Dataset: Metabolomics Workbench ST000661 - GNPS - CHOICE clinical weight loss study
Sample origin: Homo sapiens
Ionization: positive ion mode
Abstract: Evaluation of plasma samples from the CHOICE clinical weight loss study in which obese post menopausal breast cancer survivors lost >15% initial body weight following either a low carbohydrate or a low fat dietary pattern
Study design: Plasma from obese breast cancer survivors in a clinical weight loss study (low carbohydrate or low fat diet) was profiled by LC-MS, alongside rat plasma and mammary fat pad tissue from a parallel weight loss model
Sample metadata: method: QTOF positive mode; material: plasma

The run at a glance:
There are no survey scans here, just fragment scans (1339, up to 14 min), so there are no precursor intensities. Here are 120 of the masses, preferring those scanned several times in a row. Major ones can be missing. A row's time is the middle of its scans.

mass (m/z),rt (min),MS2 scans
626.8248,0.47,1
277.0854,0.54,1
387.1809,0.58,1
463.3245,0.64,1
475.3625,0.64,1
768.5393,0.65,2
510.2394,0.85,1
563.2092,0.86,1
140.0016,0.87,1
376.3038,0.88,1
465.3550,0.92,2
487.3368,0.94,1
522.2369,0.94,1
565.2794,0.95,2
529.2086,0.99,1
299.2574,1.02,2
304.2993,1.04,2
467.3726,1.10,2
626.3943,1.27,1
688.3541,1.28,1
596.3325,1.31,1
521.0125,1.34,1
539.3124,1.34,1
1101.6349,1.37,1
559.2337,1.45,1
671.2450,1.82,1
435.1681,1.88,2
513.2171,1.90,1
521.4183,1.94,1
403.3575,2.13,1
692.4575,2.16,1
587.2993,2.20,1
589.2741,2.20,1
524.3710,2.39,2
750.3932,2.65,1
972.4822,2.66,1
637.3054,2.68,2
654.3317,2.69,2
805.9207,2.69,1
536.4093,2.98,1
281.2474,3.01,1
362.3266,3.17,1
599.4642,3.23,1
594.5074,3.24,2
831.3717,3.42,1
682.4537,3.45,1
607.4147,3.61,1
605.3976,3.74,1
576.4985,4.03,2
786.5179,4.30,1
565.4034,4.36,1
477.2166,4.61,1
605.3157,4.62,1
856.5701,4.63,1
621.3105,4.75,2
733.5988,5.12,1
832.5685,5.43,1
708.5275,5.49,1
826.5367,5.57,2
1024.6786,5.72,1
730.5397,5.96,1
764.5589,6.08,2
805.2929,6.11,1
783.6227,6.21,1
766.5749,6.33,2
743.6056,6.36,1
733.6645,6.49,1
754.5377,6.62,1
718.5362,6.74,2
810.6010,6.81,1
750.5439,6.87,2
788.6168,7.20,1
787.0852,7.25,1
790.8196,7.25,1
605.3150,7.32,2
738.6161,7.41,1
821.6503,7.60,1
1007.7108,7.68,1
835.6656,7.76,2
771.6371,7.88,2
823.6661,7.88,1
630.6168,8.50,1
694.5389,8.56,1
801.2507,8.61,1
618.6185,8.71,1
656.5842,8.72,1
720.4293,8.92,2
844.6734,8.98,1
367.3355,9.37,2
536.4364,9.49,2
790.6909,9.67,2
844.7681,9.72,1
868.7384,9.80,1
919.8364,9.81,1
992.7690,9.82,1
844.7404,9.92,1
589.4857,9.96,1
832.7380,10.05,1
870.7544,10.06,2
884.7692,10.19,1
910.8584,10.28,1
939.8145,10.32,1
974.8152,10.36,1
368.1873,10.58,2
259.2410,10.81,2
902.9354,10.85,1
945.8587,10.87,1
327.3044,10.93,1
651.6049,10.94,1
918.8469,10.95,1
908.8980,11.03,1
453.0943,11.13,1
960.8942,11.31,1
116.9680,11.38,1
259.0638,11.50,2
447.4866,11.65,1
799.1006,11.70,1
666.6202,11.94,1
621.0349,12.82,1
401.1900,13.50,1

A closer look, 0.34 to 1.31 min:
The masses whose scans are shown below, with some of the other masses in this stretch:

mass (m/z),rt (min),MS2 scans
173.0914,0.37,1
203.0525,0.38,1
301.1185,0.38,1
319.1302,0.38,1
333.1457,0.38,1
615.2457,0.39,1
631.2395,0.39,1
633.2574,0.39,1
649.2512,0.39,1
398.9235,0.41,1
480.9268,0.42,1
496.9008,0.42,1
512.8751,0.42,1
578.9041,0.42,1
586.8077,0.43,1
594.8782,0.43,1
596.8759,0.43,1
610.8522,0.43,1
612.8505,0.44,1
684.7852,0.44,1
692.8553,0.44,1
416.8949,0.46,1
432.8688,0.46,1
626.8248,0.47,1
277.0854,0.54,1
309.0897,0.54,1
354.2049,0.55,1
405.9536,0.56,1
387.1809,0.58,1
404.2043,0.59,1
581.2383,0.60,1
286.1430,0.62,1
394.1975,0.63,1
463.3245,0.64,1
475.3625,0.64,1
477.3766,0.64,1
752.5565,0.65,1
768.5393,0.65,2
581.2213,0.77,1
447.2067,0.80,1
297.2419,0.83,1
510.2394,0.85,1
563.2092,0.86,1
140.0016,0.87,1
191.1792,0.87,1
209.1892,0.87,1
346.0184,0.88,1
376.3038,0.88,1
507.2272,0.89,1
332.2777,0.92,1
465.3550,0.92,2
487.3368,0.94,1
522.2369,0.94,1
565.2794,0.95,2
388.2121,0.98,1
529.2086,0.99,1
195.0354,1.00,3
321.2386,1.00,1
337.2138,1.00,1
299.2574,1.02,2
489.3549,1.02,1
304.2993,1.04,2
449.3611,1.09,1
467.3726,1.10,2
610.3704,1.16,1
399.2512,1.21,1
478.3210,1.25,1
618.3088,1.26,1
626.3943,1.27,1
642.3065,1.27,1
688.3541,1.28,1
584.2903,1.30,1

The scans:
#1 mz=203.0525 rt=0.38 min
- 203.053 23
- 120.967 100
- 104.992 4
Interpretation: Best ion formula, uncertain: C7H8N4NaO2+. Another ion of the same compound would help confirm this. Much of the strong signal is not assigned to this ion.

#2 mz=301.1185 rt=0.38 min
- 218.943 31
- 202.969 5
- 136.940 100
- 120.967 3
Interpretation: Best ion formula, uncertain: C16H17N2O4+. May be an in-source fragment. Much of the strong signal is not assigned to this ion.

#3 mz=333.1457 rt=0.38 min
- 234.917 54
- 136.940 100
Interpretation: Best ion formula, uncertain: C17H21N2O5+. May be an in-source fragment. Much of the strong signal is not assigned to this ion.

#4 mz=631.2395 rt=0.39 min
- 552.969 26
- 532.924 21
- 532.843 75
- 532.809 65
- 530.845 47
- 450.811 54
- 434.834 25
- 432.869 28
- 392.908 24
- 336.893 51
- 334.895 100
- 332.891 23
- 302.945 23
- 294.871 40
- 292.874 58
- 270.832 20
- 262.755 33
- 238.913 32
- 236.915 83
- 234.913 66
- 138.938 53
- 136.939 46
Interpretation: Best ion formula, uncertain: C33H35N4O9+. Another ion of the same compound would help confirm this. Much of the strong signal is not assigned to this ion.

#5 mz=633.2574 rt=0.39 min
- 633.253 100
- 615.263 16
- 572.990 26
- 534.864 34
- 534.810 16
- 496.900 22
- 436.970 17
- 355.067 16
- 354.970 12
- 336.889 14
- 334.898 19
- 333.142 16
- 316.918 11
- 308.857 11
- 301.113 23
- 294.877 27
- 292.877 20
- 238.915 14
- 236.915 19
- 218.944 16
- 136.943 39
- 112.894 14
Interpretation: Best ion formula, uncertain: C33H37N4O9+. A better scan would help confirm this. Much of the strong signal is not assigned to this ion.

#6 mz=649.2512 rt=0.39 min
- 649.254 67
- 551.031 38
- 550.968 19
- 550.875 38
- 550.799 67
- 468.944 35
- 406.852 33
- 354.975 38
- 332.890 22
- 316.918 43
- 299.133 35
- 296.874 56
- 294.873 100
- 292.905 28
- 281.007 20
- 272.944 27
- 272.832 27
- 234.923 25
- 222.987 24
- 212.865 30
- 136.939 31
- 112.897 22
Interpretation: The ion is C33H37N4O10+. A better scan would help confirm this. Much of the strong signal is not assigned to this ion.

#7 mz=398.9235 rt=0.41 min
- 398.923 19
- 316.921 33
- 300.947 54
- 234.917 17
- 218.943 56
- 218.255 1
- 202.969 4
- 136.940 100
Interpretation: Likely inorganic or metal-containing ion. Confidence 0.80.

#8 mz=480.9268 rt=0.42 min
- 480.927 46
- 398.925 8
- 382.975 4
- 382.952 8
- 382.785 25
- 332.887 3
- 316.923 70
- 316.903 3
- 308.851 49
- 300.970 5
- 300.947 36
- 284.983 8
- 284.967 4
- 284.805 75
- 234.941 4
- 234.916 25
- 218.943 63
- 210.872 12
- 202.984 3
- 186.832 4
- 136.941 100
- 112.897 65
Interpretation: Likely inorganic or metal-containing ion. Confidence 0.80.

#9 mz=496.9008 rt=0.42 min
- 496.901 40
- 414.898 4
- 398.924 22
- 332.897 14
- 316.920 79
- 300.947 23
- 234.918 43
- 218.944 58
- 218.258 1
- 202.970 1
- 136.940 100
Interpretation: Likely inorganic or metal-containing ion. Confidence 0.80.

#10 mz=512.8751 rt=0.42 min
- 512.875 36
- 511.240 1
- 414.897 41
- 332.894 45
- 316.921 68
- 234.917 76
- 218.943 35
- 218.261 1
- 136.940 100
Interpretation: Likely inorganic or metal-containing ion. Confidence 0.80.

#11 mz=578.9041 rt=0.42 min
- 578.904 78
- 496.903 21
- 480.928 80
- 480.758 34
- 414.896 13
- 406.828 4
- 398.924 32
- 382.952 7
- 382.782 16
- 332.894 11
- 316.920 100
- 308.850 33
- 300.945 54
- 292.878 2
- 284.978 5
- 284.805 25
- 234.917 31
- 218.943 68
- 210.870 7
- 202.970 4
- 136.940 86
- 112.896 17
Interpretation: Likely inorganic or metal-containing ion. Confidence 0.80.

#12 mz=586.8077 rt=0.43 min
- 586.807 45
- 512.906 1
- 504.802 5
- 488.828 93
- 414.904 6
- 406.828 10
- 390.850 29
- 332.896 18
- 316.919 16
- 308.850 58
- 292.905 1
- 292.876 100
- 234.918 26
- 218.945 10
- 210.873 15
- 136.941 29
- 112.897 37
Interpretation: Likely inorganic or metal-containing ion. Confidence 0.80.

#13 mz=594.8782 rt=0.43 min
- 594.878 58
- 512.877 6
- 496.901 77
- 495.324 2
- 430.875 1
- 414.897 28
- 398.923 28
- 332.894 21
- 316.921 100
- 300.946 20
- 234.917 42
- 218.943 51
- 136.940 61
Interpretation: Likely inorganic or metal-containing ion. Confidence 0.80.

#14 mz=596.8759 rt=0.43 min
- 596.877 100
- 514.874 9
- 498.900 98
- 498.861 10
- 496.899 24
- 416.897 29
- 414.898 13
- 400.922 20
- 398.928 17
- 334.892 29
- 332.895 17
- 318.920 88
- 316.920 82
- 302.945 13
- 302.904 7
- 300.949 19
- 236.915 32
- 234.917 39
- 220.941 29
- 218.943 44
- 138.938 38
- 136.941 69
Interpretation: Likely inorganic or metal-containing ion. Confidence 0.80.

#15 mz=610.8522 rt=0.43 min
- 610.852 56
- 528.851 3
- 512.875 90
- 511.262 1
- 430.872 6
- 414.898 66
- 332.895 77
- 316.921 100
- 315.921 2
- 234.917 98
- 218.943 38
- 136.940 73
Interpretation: Likely inorganic or metal-containing ion. Confidence 0.80.

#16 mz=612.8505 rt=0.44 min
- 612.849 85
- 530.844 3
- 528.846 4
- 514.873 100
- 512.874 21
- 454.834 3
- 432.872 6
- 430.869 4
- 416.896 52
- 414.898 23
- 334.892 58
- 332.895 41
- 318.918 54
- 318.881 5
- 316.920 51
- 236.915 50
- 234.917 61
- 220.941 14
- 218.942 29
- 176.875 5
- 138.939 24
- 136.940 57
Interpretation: Likely inorganic or metal-containing ion. Confidence 0.80.

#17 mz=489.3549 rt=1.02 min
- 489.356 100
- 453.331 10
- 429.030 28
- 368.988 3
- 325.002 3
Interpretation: Best ion formula, uncertain: C28H50NaO5+. Another ion of the same compound would help confirm this.

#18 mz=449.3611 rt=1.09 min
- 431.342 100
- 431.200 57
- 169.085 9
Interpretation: Best ion formula, uncertain: C28H49O4+. A better scan would help confirm this.

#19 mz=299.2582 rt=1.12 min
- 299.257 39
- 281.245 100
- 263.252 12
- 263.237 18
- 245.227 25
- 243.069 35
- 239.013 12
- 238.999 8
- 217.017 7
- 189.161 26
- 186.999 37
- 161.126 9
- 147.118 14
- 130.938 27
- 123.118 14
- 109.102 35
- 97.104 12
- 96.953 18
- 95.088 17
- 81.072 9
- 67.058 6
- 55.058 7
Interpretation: The ion is C18H35O3+. A better scan would help confirm this.

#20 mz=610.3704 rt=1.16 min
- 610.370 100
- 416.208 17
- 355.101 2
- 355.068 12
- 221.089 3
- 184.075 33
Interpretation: The ion is C29H57NO10P+. A better scan would help confirm this.

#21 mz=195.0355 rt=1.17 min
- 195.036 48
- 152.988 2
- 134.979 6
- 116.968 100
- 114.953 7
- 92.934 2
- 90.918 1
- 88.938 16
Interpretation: Likely inorganic or metal-containing ion. Confidence 0.80.

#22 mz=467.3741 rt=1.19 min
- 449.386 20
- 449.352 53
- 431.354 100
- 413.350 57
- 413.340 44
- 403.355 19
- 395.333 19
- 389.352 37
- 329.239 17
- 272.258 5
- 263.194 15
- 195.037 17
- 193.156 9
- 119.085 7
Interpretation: Losses from the precursor: 2 H2O to 431.354. Low-mass fragments fit 119.085 C9H11+.

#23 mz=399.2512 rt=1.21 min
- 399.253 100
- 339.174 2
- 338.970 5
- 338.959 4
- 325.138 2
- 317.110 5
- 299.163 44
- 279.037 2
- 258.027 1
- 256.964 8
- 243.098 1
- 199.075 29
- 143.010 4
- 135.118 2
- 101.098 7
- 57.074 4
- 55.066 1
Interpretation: Best ion formula, uncertain: C18H40O7P+. A better scan would help confirm this.

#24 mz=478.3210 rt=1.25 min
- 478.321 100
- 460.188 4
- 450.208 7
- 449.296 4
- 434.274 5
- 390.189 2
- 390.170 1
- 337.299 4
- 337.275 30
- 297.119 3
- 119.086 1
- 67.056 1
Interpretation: [M+H]+ of C33H39N3; best candidate, uncertain: CCN=C1C=CC(=C(c2ccc(N(CC)CC)cc2)c2ccc(N(CC)CC)cc2)c2ccccc21. A better scan would help confirm this. Confidence 0.53.
Assigned peaks: 337.275 C24H35N+•; 434.274 C31H34N2+•; 449.296 C32H37N2+; 478.321 C33H40N3+ precursor
Ranked candidates for C33H39N3 [M+H]+: CCN=C1C=CC(=C(c2ccc(N(CC)CC)cc2)c2ccc(N(CC)CC)cc2)c2ccccc21: 0.53; something else: 0.47

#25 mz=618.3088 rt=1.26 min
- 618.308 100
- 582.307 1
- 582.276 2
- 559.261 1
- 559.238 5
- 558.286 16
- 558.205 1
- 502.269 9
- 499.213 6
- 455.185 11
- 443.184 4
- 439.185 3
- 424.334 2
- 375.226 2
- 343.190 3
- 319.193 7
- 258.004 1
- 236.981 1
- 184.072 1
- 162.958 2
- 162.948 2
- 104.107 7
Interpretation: Losses from the precursor: C3H9N to 559.238. Low-mass fragments fit 104.107 C5H14NO+. Often a marker: 104.107 (choline); isomers are possible.

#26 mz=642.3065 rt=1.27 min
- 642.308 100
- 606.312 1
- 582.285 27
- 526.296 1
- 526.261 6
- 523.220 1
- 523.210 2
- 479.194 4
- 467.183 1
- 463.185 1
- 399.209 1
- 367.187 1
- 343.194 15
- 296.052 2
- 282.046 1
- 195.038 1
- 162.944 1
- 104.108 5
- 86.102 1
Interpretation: Losses from the precursor: C2H4O2 to 582.285. Low-mass fragments fit 104.108 C5H14NO+. Often a marker: 104.108 (choline); isomers are possible.

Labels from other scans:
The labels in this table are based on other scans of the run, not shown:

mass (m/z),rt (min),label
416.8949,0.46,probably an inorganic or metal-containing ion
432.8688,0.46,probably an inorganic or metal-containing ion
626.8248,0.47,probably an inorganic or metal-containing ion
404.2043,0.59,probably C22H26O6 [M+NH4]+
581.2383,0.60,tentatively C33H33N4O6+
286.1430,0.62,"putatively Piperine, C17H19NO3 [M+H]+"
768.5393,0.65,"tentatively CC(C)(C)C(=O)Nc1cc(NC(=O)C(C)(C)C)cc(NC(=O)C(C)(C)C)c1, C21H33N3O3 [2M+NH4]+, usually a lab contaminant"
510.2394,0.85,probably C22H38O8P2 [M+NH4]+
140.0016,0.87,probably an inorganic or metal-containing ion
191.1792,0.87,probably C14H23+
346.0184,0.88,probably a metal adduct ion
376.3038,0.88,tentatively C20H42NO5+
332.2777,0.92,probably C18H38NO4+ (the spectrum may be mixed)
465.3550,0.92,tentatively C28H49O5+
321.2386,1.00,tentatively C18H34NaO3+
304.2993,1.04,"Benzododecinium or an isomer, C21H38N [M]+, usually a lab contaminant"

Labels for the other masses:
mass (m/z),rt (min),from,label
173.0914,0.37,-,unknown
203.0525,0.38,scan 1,tentatively C7H8N4NaO2+ (the spectrum may be mixed)
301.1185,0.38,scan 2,tentatively C16H17N2O4+ (the spectrum may be mixed)
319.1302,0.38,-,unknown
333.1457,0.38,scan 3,tentatively C17H21N2O5+ (the spectrum may be mixed)
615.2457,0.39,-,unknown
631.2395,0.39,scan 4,tentatively C33H35N4O9+ (the spectrum may be mixed)
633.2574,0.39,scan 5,tentatively C33H37N4O9+ (the spectrum may be mixed)
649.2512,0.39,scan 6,probably C33H37N4O10+ (the spectrum may be mixed)
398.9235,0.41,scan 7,probably an inorganic or metal-containing ion
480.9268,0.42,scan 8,probably an inorganic or metal-containing ion
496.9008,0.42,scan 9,probably an inorganic or metal-containing ion
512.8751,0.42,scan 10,probably an inorganic or metal-containing ion
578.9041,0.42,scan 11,probably an inorganic or metal-containing ion
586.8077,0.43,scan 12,probably an inorganic or metal-containing ion
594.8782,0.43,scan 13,probably an inorganic or metal-containing ion
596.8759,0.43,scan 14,probably an inorganic or metal-containing ion
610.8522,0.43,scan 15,probably an inorganic or metal-containing ion
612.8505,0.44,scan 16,probably an inorganic or metal-containing ion
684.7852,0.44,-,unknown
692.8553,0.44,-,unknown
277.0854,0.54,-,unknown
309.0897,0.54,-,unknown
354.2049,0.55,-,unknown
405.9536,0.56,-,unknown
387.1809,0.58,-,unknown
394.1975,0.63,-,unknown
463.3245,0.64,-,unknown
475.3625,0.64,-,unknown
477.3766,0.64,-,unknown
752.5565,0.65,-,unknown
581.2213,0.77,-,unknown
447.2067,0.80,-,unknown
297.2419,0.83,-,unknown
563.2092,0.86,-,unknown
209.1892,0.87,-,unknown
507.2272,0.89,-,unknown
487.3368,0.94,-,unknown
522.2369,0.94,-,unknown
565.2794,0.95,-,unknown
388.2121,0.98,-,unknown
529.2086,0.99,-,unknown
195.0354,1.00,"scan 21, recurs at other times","probably an inorganic or metal-containing ion (perhaps background, or a peak's tail)"
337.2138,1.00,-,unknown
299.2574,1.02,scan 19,probably C18H35O3+
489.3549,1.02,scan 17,tentatively C28H50NaO5+
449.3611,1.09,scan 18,tentatively C28H49O4+
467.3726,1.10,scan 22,unknown
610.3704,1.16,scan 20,probably C29H57NO10P+
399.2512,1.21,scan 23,tentatively C18H40O7P+
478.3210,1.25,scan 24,"tentatively CCN=C1C=CC(=C(c2ccc(N(CC)CC)cc2)c2ccc(N(CC)CC)cc2)c2ccccc21, C33H39N3 [M+H]+, usually a lab contaminant"
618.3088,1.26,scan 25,unknown
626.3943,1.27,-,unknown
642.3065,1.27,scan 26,unknown
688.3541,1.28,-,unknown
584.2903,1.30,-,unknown